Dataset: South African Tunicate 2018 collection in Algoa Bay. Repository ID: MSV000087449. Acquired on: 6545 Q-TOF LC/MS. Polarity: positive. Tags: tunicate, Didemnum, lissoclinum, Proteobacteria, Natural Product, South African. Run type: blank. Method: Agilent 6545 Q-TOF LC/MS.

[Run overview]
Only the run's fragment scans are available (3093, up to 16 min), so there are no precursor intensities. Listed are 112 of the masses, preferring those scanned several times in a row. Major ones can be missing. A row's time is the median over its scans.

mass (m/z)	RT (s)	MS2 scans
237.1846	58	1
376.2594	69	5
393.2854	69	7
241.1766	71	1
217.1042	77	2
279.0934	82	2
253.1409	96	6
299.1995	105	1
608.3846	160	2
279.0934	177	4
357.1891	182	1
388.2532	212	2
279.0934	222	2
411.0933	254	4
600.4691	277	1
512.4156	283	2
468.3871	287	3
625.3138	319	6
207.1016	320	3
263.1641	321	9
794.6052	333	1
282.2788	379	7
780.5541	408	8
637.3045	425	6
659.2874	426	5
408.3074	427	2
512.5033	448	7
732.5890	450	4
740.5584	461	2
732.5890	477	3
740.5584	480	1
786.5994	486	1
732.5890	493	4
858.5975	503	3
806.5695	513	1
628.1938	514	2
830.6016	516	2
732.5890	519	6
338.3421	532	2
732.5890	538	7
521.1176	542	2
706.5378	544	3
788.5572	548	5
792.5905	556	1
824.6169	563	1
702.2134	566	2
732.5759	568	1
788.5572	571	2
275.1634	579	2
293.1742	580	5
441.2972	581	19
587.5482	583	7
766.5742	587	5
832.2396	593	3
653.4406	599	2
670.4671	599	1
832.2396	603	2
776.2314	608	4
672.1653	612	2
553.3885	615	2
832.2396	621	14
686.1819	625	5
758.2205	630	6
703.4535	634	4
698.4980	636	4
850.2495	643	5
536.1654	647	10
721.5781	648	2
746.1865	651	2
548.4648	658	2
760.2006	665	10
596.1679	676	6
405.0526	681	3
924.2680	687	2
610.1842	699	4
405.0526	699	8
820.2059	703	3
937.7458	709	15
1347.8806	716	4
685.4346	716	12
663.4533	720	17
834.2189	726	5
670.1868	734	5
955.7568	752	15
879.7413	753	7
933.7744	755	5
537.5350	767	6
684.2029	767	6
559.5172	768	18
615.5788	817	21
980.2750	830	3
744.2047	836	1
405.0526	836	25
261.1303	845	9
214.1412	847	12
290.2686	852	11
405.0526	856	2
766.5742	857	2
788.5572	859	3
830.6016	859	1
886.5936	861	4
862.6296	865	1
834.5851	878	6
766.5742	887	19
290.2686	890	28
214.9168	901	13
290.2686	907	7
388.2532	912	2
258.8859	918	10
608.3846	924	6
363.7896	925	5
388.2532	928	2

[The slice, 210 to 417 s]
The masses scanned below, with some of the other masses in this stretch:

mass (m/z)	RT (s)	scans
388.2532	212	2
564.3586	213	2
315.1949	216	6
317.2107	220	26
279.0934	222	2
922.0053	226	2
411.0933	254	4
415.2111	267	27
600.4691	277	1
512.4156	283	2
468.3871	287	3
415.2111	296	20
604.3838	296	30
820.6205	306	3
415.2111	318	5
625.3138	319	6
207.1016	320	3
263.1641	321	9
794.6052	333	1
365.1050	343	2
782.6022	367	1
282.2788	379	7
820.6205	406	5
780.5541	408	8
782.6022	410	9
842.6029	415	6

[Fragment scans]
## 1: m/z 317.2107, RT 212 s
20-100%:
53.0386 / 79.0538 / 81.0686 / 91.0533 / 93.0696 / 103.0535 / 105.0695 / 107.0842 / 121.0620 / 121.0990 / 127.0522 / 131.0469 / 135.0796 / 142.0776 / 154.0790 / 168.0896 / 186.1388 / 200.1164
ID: Ion formula C20H29O3+; adduct and structure open. Confidence 0.99.
Assigned peaks:
53.0386 C4H5+
79.0538 C6H7+
91.0533 C7H7+
93.0696 C7H9+
103.0535 C8H7+
105.0695 C8H9+
135.0796 C9H11O+
142.0776 C11H10+•

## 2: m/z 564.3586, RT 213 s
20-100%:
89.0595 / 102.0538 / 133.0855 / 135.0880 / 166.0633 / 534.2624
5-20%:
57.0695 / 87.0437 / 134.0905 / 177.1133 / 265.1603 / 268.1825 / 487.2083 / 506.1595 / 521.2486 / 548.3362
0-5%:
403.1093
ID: Ion formula C24H54NO13+; adduct and structure open. Confidence 0.93.
Assigned peaks:
57.0695 C4H9+
87.0437 C4H7O2+
89.0595 C4H9O2+
133.0855 C6H13O3+
166.0633 C9H10O3+•

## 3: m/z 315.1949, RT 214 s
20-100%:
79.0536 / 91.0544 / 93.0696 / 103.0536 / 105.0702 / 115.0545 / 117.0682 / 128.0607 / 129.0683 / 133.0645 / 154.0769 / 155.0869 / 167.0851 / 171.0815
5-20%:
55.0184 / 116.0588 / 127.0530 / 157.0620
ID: Ion formula C20H27O3+; adduct and structure open. Confidence 0.99.
Assigned peaks:
55.0184 C3H3O+
79.0536 C6H7+
91.0544 C7H7+
93.0696 C7H9+
103.0536 C8H7+
105.0702 C8H9+
115.0545 C9H7+
133.0645 C9H9O+
154.0769 C12H10+•
167.0851 C13H11+

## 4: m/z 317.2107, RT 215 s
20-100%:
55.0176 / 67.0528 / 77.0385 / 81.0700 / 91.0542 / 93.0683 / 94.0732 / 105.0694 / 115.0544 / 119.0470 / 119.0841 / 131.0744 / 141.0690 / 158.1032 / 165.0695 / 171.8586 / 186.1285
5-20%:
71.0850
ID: Ion formula C20H29O3+; adduct and structure open. Confidence 1.00.
Assigned peaks:
55.0176 C3H3O+
71.0850 C5H11+
77.0385 C6H5+
81.0700 C6H9+
91.0542 C7H7+
105.0694 C8H9+
115.0544 C9H7+
141.0690 C11H9+
165.0695 C13H9+

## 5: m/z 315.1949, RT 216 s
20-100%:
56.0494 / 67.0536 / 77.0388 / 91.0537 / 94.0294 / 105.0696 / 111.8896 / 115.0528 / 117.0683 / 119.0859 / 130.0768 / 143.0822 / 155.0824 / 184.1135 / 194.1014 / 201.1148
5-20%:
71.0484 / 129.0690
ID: Ion formula C20H27O3+; adduct and structure open. Confidence 0.99.
Assigned peaks:
67.0536 C5H7+
71.0484 C4H7O+
77.0388 C6H5+
91.0537 C7H7+
105.0696 C8H9+
119.0859 C9H11+
129.0690 C10H9+
130.0768 C10H10+•

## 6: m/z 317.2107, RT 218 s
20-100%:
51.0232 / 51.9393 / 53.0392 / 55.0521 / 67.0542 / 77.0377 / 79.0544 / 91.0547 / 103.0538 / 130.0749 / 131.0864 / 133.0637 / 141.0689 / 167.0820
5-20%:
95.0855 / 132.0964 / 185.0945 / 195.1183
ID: Ion formula C20H29O3+; adduct and structure open. Confidence 0.99.
Assigned peaks:
51.0232 C4H3+
53.0392 C4H5+
67.0542 C5H7+
77.0377 C6H5+
79.0544 C6H7+
91.0547 C7H7+
95.0855 C7H11+
103.0538 C8H7+
131.0864 C10H11+
133.0637 C9H9O+
141.0689 C11H9+
Candidates, with the chance of each:
0.09 PGI2, CCCCCC(O)C=CC1C(O)CC2OC(=CCCCC(=O)O)CC21 as [M+H-2H2O]+
0.03 15-deoxy-PGJ2, CCCCCC=CC=C1C(=O)C=CC1CC=CCCCC(=O)O as [M+H]+
0.88 none of these

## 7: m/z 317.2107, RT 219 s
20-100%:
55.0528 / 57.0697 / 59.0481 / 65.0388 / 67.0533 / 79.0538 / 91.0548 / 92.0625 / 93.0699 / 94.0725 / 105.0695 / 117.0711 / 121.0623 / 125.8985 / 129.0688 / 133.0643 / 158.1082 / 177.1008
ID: Ion formula C20H29O3+; adduct and structure open. Confidence 0.99.
Assigned peaks:
57.0697 C4H9+
59.0481 C3H7O+
65.0388 C5H5+
67.0533 C5H7+
79.0538 C6H7+
91.0548 C7H7+
92.0625 C7H8+•
93.0699 C7H9+
105.0695 C8H9+
133.0643 C9H9O+
158.1082 C12H14+•
Candidates, with the chance of each:
0.07 PGI2, CCCCCC(O)C=CC1C(O)CC2OC(=CCCCC(=O)O)CC21 as [M+H-2H2O]+
0.04 Prostaglandin H2, CCCCCC(O)C=CC1C2CC(OO2)C1CC=CCCCC(=O)O as [M+H-2H2O]+
0.03 15-deoxy-PGJ2, CCCCCC=CC=C1C(=O)C=CC1CC=CCCCC(=O)O as [M+H]+
0.86 none of these

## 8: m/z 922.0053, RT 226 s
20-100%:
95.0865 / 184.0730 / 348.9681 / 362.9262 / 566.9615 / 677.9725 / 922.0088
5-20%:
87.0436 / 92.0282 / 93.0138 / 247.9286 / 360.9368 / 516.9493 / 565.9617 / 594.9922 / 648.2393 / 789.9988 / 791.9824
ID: Low-mass fragments fit 87.0436 C4H7O2+.

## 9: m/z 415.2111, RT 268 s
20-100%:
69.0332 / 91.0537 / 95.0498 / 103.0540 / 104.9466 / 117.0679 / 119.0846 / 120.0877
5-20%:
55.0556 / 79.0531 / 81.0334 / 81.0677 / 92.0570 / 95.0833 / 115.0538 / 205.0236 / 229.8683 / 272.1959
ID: Ion formula C24H31O6+; adduct and structure open. Confidence 0.95.
Assigned peaks:
69.0332 C4H5O+
81.0334 C5H5O+
91.0537 C7H7+
95.0498 C6H7O+
103.0540 C8H7+
115.0538 C9H7+
119.0846 C9H11+
Candidates for C24H32O7 [M+H-H2O]+, with the chance of each:
0.29 Schizandrin, COc1cc2c(c(OC)c1OC)-c1c(cc(OC)c(OC)c1OC)CC(C)(O)C(C)C2
0.71 none of these

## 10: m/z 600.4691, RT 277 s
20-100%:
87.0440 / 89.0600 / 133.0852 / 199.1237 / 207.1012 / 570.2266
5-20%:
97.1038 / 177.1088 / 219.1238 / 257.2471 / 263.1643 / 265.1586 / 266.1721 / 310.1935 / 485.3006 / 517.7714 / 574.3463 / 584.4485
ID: Tentatively Polidocanol, CCCCCCCCCCCCOCCOCCOCCOCCOCCOCCOCCOCCOCCO or a related isomer (C30H62O10, [M+NH4]+). Confidence 0.62. Likely class: Organooxygen compounds.
Assigned peaks:
87.0440 C4H7O2+
89.0600 C4H9O2+
133.0852 C6H13O3+
207.1012 C12H15O3+
219.1238 C10H19O5+
257.2471 C16H33O2+
263.1643 C16H23O3+
265.1586 C19H21O+

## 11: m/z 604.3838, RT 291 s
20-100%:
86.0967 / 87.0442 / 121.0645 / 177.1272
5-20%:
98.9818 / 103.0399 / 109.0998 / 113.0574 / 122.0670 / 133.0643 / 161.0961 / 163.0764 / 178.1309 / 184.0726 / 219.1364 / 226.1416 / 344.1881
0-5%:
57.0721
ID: Ion formula C34H54NO8+; adduct and structure open. Confidence 0.96. Likely class: Benzene and substituted derivatives.
Assigned peaks:
87.0442 C4H7O2+
103.0399 C4H7O3+
121.0645 C8H9O+
133.0643 C9H9O+
161.0961 C11H13O+
177.1272 C12H17O+

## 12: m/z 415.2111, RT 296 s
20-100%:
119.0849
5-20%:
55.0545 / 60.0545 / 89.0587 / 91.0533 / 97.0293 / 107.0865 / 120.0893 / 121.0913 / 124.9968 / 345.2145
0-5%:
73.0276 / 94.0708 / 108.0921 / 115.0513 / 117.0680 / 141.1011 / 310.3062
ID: Ion formula C24H31O6+; adduct and structure open. Confidence 0.95.
Assigned peaks:
55.0545 C4H7+
73.0276 C3H5O2+
91.0533 C7H7+
97.0293 C5H5O2+
119.0849 C9H11+

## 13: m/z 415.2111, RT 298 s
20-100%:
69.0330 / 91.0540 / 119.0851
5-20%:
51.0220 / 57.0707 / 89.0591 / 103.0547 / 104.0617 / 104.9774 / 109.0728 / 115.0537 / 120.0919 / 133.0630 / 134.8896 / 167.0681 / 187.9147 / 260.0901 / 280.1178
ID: Ion formula C24H31O6+; adduct and structure open. Confidence 0.95.
Assigned peaks:
51.0220 C4H3+
57.0707 C4H9+
69.0330 C4H5O+
91.0540 C7H7+
103.0547 C8H7+
115.0537 C9H7+
119.0851 C9H11+

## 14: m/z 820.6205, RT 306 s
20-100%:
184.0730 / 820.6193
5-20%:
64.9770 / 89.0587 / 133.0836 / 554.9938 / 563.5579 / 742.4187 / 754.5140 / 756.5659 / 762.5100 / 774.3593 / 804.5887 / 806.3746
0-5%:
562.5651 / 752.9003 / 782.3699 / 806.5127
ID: Lipid: PC O-40:6 (C48H86NO7P, [M+H]+). Only the total of carbons and double bonds is known.
Assigned peaks:
184.0730 C5H15NO4P+
756.5659 C46H79NO5P+
804.5887 C47H83NO7P+
820.6193 C48H87NO7P+ (precursor)

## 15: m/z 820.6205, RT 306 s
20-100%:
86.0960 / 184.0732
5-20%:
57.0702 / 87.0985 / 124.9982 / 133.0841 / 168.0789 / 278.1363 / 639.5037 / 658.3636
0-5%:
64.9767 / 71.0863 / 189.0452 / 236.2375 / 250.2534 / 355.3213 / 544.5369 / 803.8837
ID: Level 3: PC O-40:6 | C48H86NO7P | [M+H]+.
Assigned peaks:
57.0702 C4H9+
86.0960 C5H12N+
168.0789 C5H15NO3P+
184.0732 C5H15NO4P+
236.2375 C16H30N+
250.2534 C17H32N+
355.3213 C22H43O3+

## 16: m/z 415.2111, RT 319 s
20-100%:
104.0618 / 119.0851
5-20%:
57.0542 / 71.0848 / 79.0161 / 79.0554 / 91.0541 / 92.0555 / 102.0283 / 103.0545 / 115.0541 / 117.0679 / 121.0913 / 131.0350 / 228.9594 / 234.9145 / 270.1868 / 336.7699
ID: Ion formula C24H31O6+; adduct and structure open. Confidence 0.91.
Assigned peaks:
71.0848 C5H11+
91.0541 C7H7+
103.0545 C8H7+
104.0618 C8H8+•
115.0541 C9H7+
119.0851 C9H11+
Candidates, with the chance of each:
0.17 Schizandrin, COc1cc2c(c(OC)c1OC)-c1c(cc(OC)c(OC)c1OC)CC(C)(O)C(C)C2 as [M+H-H2O]+
0.07 Dimethyldibenzylidene sorbitol, Cc1ccc(C2OC3COC(c4ccc(C)c(C)c4)OC3C(C(O)CO)O2)cc1C as [M+H]+
0.04 CCc1ccc(C2OC3COC(c4ccc(CC)cc4)OC3C(C(O)CO)O2)cc1 as [M+H]+
0.72 none of these

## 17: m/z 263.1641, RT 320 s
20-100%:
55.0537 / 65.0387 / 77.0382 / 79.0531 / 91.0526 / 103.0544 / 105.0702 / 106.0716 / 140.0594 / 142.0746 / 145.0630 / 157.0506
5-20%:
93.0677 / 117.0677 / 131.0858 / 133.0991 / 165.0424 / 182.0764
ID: Ion formula C16H23O3+; adduct and structure open. Confidence 0.93.
Assigned peaks:
55.0537 C4H7+
65.0387 C5H5+
77.0382 C6H5+
103.0544 C8H7+
105.0702 C8H9+
131.0858 C10H11+

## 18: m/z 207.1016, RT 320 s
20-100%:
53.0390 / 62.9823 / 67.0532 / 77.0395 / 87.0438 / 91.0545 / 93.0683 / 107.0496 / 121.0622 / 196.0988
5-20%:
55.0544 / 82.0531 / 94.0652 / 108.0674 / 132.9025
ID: Ion formula C12H15O3+; adduct and structure open. Confidence 0.93.
Assigned peaks:
53.0390 C4H5+
55.0544 C4H7+
67.0532 C5H7+
77.0395 C6H5+
87.0438 C4H7O2+
91.0545 C7H7+
107.0496 C7H7O+

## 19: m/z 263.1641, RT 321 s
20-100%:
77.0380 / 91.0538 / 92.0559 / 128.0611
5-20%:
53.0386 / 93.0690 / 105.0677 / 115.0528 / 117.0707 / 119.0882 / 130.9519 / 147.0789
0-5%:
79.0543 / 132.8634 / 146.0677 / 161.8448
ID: Ion formula C16H23O3+; adduct and structure open. Confidence 0.99.
Assigned peaks:
53.0386 C4H5+
77.0380 C6H5+
79.0543 C6H7+
91.0538 C7H7+
93.0690 C7H9+
117.0707 C9H9+
128.0611 C10H8+•
Candidates for C16H22O3 [M+H]+, with the chance of each:
0.11 Montiporic acid B, C=CCCCCCCCC#CC#CCOCC(=O)O
0.89 none of these

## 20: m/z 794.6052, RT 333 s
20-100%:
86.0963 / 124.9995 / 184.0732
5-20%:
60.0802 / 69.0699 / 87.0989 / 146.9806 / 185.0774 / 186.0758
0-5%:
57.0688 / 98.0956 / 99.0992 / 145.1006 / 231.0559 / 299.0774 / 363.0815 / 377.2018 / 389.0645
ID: Likely the lipid PC O-38:5 (C46H84NO7P, [M+H]+). Confidence 0.89.
Assigned peaks:
60.0802 C3H10N+
69.0699 C5H9+
86.0963 C5H12N+
98.0956 C6H12N+
124.9995 C2H6O4P+
145.1006 C11H13+
184.0732 C5H15NO4P+

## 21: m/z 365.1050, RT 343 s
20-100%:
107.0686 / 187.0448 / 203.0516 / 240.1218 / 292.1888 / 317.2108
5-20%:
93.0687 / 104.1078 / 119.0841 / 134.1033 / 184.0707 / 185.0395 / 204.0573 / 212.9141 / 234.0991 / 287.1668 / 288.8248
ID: Losses from the precursor: C6H10O5 to 203.0516. Low-mass fragments fit 104.1078 C5H14NO+.

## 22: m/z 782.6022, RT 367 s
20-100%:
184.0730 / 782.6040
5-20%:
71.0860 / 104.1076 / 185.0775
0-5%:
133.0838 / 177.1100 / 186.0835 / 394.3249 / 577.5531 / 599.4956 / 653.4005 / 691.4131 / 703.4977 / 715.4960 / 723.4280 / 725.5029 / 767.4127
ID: The ion is best explained as C45H85NO7P+.
Assigned peaks:
71.0860 C5H11+
104.1076 C5H14NO+
184.0730 C5H15NO4P+
782.6040 C45H85NO7P+ (precursor)

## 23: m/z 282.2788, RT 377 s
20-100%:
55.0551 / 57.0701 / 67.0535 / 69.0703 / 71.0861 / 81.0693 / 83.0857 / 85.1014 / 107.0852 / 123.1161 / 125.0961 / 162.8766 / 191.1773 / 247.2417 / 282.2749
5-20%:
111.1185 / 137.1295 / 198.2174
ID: Ion formula C18H36NO+; adduct and structure open. Confidence 1.00.
Assigned peaks:
55.0551 C4H7+
57.0701 C4H9+
67.0535 C5H7+
69.0703 C5H9+
71.0861 C5H11+
81.0693 C6H9+
83.0857 C6H11+
85.1014 C6H13+
107.0852 C8H11+
123.1161 C9H15+
125.0961 C8H13O+
247.2417 C18H31+

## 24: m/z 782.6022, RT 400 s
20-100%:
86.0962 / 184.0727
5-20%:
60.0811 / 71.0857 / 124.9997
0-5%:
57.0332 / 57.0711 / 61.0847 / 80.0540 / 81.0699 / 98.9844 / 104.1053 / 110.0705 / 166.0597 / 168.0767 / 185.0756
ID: Tentative composition C45H85NO7P+. Confidence 0.61.
Assigned peaks:
60.0811 C3H10N+
71.0857 C5H11+
86.0962 C5H12N+
124.9997 C2H6O4P+
184.0727 C5H15NO4P+

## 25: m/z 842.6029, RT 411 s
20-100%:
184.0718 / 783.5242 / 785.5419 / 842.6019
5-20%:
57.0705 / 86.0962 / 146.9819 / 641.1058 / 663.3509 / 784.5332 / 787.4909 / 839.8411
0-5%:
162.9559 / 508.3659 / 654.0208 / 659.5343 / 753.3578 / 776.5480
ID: Tentative composition C48H86NNaO7P+.

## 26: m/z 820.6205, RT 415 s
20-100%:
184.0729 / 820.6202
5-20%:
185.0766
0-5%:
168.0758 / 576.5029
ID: Lipid: PC O-40:6 (C48H86NO7P, [M+H]+). Only the total of carbons and double bonds is known.
Assigned peaks:
184.0729 C5H15NO4P+
820.6202 C48H87NO7P+ (precursor)

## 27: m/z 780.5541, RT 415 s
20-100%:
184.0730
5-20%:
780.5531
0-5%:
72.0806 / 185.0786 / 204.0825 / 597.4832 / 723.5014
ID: Lipid: PC 36:5 (C44H78NO8P, [M+H]+). Sum composition; the individual chains are not resolved.
Assigned peaks:
184.0730 C5H15NO4P+
780.5531 C44H79NO8P+ (precursor)

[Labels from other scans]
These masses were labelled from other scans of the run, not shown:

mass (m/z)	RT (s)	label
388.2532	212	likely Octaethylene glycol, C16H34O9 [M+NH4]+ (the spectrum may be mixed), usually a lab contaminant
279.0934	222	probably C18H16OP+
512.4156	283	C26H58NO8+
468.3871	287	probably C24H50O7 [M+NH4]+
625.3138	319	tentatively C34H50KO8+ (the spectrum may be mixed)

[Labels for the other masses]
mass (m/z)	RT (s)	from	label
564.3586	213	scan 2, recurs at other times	C24H54NO13+ (perhaps background, or a peak's tail)
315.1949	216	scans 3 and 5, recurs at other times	C20H27O3+ (perhaps background, or a peak's tail)
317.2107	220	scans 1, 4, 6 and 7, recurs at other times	C20H29O3+ (perhaps background, or a peak's tail)
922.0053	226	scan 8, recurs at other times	not assigned (perhaps background, or a peak's tail)
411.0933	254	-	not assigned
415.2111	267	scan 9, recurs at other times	C24H31O6+ (perhaps background, or a peak's tail)
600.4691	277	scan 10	tentatively Polidocanol or an isomer, C30H62O10 [M+NH4]+, usually a lab contaminant
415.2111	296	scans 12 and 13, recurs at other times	C24H31O6+ (perhaps background, or a peak's tail)
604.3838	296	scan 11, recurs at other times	C34H54NO8+ (perhaps background, or a peak's tail)
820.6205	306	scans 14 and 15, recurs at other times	PC O-40:6, C48H86NO7P [M+H]+ (perhaps background, or a peak's tail)
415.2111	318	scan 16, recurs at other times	C24H31O6+ (perhaps background, or a peak's tail)
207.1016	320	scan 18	C12H15O3+
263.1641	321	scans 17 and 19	C16H23O3+
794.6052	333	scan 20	likely PC O-38:5, C46H84NO7P [M+H]+
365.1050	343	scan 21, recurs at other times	not assigned (perhaps background, or a peak's tail)
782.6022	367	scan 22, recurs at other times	C45H85NO7P+ (perhaps background, or a peak's tail)
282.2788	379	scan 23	C18H36NO+
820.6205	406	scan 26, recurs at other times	PC O-40:6, C48H86NO7P [M+H]+ (perhaps background, or a peak's tail)
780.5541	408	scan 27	PC 36:5, C44H78NO8P [M+H]+
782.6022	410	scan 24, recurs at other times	tentatively C45H85NO7P+ (perhaps background, or a peak's tail)
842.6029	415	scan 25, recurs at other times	tentatively C48H86NNaO7P+ (perhaps background, or a peak's tail)